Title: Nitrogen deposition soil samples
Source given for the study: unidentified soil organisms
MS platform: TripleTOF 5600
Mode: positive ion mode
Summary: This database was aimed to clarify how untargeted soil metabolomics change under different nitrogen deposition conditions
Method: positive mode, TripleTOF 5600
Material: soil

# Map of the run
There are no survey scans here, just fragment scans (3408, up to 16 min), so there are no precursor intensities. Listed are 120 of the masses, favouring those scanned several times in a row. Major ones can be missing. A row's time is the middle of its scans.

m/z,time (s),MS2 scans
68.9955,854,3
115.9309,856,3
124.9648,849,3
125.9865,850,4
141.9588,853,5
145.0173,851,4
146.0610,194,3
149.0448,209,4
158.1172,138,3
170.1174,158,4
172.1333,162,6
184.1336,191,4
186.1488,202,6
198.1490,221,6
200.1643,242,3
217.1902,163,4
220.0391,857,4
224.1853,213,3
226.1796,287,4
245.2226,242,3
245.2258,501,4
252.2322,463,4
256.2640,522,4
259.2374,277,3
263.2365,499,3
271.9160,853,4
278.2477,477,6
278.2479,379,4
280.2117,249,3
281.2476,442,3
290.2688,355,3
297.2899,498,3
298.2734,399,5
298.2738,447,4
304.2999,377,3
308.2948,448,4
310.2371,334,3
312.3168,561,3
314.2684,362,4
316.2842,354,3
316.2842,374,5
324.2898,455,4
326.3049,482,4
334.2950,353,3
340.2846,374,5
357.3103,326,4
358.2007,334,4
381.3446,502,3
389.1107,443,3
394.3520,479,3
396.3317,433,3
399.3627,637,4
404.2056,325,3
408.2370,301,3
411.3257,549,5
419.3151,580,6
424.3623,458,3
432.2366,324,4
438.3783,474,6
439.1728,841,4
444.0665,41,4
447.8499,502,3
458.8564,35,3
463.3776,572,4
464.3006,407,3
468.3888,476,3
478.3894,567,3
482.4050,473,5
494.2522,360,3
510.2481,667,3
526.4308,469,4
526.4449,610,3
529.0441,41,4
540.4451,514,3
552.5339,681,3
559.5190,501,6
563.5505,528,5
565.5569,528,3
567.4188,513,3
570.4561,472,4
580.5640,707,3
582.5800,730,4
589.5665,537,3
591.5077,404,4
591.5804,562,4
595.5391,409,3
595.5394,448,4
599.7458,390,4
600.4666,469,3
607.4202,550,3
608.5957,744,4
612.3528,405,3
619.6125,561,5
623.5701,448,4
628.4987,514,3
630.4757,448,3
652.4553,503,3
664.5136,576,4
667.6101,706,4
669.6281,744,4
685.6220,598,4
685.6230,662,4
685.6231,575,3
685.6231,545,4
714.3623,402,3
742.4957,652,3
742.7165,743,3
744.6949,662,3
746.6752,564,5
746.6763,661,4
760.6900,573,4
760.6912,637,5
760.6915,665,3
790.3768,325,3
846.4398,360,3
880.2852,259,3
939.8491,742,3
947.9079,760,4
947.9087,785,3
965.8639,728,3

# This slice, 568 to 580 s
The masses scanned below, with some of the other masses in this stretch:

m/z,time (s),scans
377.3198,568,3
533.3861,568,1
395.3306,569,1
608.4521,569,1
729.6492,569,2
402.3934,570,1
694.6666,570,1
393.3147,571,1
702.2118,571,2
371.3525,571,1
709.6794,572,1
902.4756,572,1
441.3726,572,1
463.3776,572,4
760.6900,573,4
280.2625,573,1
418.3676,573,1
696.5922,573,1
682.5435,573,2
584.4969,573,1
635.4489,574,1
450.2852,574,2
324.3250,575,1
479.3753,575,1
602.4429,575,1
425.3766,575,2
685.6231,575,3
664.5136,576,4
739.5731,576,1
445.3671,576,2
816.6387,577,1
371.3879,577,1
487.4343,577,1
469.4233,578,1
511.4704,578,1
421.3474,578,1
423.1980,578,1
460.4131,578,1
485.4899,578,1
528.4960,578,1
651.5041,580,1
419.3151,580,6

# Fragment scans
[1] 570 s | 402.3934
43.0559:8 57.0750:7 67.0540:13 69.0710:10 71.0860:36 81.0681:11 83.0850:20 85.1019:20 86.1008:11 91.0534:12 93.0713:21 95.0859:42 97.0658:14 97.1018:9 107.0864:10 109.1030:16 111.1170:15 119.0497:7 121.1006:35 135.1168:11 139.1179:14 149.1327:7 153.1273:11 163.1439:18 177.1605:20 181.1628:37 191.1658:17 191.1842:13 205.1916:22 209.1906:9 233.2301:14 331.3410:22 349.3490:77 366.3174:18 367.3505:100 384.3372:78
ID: Ion formula probably C24H52NO3+. This ion alone may not settle the call.

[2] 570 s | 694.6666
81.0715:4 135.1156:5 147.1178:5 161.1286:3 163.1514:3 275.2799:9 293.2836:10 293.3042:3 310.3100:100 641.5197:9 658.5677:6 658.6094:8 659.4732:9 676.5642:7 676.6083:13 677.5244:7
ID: A weak lead: Cer 44:1;O3, C44H87NO4, [M+H]+. A better scan would help confirm this.
Assigned peaks: m/z 310.3100 C20H40NO+; m/z 293.2836 C20H37O+; m/z 147.1178 C11H15+

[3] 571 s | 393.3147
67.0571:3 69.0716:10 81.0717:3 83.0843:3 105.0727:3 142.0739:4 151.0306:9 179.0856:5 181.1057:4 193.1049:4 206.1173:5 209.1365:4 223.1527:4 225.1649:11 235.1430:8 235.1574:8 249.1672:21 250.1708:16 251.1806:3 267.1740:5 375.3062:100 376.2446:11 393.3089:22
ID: C28H41O+; most likely C28H40O as [M+H]+. No structure assigned.
Assigned peaks: m/z 375.3062 C28H39+ loss of H2O; m/z 267.1740 C19H23O+; m/z 250.1708 C19H22+•; m/z 225.1649 C17H21+; m/z 179.0856 C14H11+

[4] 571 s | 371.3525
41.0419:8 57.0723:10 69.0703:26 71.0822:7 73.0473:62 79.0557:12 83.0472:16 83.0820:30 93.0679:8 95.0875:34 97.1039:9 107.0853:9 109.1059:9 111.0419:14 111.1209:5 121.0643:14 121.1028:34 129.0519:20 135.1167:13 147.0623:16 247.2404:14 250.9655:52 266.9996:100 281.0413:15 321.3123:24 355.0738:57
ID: Fragments with one fitting formula: 135.1167 C10H15+, 107.0853 C8H11+, 69.0703 C5H9+.

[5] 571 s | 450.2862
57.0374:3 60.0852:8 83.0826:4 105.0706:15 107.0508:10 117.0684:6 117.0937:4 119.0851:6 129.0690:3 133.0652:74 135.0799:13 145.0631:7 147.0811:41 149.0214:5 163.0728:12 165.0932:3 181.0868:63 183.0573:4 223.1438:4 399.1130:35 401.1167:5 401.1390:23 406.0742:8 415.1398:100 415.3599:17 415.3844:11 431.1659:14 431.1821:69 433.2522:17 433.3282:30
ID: Ion formula C25H40NO6+; adduct and structure open. A better scan would help confirm this. Much of the strong signal is not assigned to this ion.

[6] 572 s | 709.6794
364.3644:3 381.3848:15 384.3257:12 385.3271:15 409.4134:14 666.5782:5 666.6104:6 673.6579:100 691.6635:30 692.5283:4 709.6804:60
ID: C44H89N2O4+; most likely C44H88N2O4 as [M+H]+. No structure assigned.
Ranked candidates for C44H88N2O4 [M+H]+: 0.13 CCCCCCC(O)CCCCCCCCCCC(=O)NCCCCCCCCNC(=O)CCCCCCCCCCC(O)CCCCCC (in silico); 0.04 2-hydroxy-N-[4-(2-hydroxyicosanoylamino)butyl]icosanamide, CCCCCCCCCCCCCCCCCCC(O)C(=O)NCCCCNC(=O)C(O)CCCCCCCCCCCCCCCCCC; 0.03 CCCCCCCCC(O)CCCCCCCCCCC(=O)NCCCCCCNC(=O)CCCCCCCCCCC(O)CCCCCC (in silico); 0.80 none of these
Assigned peaks: m/z 709.6804 C44H89N2O4+ precursor; m/z 673.6579 C44H85N2O2+ loss of 2 H2O; m/z 409.4134 C26H53N2O+; m/z 384.3257 C26H42NO+; m/z 381.3848 C24H49N2O+

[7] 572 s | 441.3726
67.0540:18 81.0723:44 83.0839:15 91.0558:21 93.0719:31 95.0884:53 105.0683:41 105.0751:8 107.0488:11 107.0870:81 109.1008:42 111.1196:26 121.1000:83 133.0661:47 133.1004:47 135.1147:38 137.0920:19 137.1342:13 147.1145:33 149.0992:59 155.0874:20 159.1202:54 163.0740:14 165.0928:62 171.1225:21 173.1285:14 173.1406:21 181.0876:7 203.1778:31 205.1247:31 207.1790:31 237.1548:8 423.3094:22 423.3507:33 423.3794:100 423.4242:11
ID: Fragments with one fitting formula: 109.1008 C8H13+, 67.0540 C5H7+.

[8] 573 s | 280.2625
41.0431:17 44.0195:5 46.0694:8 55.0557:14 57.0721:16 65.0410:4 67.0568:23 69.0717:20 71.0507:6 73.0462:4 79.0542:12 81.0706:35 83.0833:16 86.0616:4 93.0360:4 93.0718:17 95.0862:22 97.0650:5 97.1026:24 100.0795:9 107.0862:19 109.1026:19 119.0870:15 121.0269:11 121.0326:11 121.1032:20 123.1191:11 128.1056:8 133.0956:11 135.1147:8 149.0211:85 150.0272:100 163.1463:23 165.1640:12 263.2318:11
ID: Ion formula C18H34NO+; adduct and structure open. A better scan would help confirm this. Much of the strong signal is not assigned to this ion.

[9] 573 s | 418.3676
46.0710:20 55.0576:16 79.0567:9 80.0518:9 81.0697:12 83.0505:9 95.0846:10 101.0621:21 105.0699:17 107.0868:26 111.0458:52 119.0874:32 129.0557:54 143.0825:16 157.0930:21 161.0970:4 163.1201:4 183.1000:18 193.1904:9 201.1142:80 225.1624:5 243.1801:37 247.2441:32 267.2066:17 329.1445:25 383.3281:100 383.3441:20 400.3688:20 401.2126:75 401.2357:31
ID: Fragments with one fitting formula: 129.0557 C6H9O3+, 105.0699 C8H9+, 81.0697 C6H9+.

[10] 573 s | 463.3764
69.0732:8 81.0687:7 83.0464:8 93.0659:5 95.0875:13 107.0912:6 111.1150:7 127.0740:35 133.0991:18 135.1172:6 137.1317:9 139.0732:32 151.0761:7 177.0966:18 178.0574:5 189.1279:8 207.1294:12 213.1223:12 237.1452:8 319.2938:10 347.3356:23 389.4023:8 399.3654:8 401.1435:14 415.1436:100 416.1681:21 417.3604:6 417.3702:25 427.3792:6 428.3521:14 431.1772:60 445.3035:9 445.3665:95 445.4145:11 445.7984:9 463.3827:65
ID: Losses from the precursor: H2O to 445.3665, CH2O2 to 417.3702. Fragments with one fitting formula: 135.1172 C10H15+.

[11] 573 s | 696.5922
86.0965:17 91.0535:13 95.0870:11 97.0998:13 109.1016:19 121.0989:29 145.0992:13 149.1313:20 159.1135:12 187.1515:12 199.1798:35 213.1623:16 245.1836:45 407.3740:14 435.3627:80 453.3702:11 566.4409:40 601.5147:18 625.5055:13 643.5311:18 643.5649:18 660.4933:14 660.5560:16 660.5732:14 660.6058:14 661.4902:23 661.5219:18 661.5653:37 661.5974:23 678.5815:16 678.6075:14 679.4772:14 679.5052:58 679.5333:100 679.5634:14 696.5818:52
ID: Losses from the precursor: H2O to 678.5815, 2 H2O to 660.5732. Fragments with one fitting formula: 109.1016 C8H13+, 86.0965 C5H12N+.

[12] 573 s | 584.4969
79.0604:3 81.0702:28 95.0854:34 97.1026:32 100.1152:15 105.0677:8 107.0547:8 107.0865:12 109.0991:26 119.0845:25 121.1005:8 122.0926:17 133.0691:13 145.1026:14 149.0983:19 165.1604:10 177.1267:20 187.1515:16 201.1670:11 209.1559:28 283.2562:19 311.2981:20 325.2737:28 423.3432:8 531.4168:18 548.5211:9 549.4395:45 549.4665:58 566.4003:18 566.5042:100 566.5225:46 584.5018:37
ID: Fragments with one fitting formula: 107.0865 C8H11+, 95.0854 C7H11+, 81.0702 C6H9+.

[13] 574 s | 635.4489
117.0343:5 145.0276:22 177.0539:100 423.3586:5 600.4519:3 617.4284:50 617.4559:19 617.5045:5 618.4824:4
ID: C37H63O8+; most likely C37H62O8 as [M+H]+. No structure assigned. A better scan would help confirm this.
Ranked candidates for C37H62O8 [M+H]+: 0.32 COc1cc(C=CC(=O)OCCCCCCCCCCCCCCCCCCCCCCCC(=O)OCC(O)CO)ccc1O; 0.04 COc1cc(C=CC(=O)OCC(O)COC(=O)CCCCCCCCCCCCCCCCCCCCCCCO)ccc1O (in silico); 0.64 none of these
Assigned peaks: m/z 177.0539 C10H9O3+; m/z 145.0276 C9H5O2+; m/z 117.0343 C8H5O+

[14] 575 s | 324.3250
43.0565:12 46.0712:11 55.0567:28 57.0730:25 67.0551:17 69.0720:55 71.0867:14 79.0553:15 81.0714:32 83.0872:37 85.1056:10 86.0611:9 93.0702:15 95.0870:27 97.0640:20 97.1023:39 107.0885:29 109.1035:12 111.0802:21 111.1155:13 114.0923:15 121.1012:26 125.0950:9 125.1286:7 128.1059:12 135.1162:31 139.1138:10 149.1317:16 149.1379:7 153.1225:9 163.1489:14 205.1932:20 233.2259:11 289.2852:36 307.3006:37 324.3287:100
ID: Ion formula C21H42NO+; adduct and structure open.

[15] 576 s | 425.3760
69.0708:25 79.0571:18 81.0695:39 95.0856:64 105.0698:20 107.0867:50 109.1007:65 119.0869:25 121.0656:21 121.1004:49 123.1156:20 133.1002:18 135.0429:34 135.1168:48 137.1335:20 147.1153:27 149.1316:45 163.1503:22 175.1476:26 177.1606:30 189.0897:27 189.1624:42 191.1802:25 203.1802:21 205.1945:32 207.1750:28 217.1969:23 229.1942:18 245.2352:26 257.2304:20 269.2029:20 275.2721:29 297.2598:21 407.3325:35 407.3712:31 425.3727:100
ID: Ion formula C30H49O+; adduct and structure open.
Assigned peaks: m/z 297.2598 C22H33+; m/z 275.2721 C20H35+; m/z 229.1942 C17H25+; m/z 217.1969 C16H25+; m/z 207.1750 C14H23O+; m/z 205.1945 C15H25+; m/z 203.1802 C15H23+; m/z 191.1802 C14H23+; m/z 175.1476 C13H19+; m/z 149.1316 C11H17+; m/z 137.1335 C10H17+; m/z 135.1168 C10H15+; m/z 121.1004 C9H13+; m/z 121.0656 C8H9O+; m/z 109.1007 C8H13+; m/z 107.0867 C8H11+; m/z 105.0698 C8H9+; m/z 95.0856 C7H11+; m/z 81.0695 C6H9+; m/z 69.0708 C5H9+

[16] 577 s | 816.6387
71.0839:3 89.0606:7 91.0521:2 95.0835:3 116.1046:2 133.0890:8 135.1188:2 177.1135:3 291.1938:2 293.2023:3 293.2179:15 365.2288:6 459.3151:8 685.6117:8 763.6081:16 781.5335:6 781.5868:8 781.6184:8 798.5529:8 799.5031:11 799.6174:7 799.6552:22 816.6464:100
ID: Losses from the precursor: NH3 to 799.6174. Fragments with one fitting formula: 89.0606 C4H9O2+.

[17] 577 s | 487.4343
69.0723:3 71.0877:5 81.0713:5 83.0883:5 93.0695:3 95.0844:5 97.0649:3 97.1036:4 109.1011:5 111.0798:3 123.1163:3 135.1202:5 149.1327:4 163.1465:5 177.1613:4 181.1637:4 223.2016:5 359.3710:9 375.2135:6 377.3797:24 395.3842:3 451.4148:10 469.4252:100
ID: Ion formula C29H59O5+; adduct and structure open. This ion alone may not settle the call.
Assigned peaks: m/z 469.4252 C29H57O4+ loss of H2O; m/z 451.4148 C29H55O3+ loss of 2 H2O; m/z 377.3797 C26H49O+; m/z 109.1011 C8H13+

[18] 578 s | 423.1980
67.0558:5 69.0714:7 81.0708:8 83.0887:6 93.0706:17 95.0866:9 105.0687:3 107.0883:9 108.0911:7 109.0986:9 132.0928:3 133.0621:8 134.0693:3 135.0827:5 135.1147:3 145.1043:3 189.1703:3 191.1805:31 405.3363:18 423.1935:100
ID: Fragments with one fitting formula: 95.0866 C7H11+, 93.0706 C7H9+, 81.0708 C6H9+.

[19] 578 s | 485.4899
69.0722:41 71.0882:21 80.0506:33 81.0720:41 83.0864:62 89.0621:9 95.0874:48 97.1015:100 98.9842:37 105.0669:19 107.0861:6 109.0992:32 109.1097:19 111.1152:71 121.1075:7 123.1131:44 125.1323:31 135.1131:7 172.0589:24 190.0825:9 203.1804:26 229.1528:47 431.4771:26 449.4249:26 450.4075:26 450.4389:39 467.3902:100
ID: Fragments with one fitting formula: 125.1323 C9H17+, 107.0861 C8H11+, 97.1015 C7H13+, 83.0864 C6H11+, 80.0506 C5H6N+.

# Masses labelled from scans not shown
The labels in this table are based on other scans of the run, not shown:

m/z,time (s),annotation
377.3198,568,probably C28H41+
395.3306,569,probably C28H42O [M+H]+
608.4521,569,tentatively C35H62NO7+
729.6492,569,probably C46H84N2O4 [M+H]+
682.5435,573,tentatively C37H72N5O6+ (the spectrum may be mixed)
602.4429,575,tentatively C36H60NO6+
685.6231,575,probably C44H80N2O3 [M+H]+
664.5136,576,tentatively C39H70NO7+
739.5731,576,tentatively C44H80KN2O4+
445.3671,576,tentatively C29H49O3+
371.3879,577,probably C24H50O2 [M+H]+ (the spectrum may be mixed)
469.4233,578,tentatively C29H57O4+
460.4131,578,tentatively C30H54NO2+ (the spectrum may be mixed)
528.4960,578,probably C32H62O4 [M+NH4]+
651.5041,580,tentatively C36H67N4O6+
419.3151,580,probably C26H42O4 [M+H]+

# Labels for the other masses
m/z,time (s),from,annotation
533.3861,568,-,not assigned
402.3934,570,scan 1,tentatively C24H52NO3+
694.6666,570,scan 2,"tentatively Cer 44:1;O3, C44H87NO4 [M+H]+"
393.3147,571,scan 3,probably C28H40O [M+H]+
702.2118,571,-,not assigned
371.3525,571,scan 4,not assigned
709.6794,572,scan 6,probably C44H88N2O4 [M+H]+
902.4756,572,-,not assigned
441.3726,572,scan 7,not assigned
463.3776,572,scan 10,not assigned
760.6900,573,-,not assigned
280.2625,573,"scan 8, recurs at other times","probably C18H34NO+ (the spectrum may be mixed) (perhaps background, or a peak's tail)"
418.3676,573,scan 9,not assigned
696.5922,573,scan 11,not assigned
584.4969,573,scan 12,not assigned
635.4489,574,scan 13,probably C37H62O8 [M+H]+
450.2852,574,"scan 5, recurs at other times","probably C25H40NO6+ (the spectrum may be mixed) (perhaps background, or a peak's tail)"
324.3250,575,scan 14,probably C21H42NO+
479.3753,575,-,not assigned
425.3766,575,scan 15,C30H49O+
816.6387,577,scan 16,not assigned
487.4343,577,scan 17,probably C29H59O5+
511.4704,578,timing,probably [M+H]+ of the molecule that gives 528.4960 (C32H62O4)
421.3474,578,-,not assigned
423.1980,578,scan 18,not assigned
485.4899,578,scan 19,not assigned

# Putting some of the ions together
- At 578 s, 2 masses probably come from one molecule, C32H62O4: 528.4960 [M+NH4]+ and 511.4704 [M+H]+.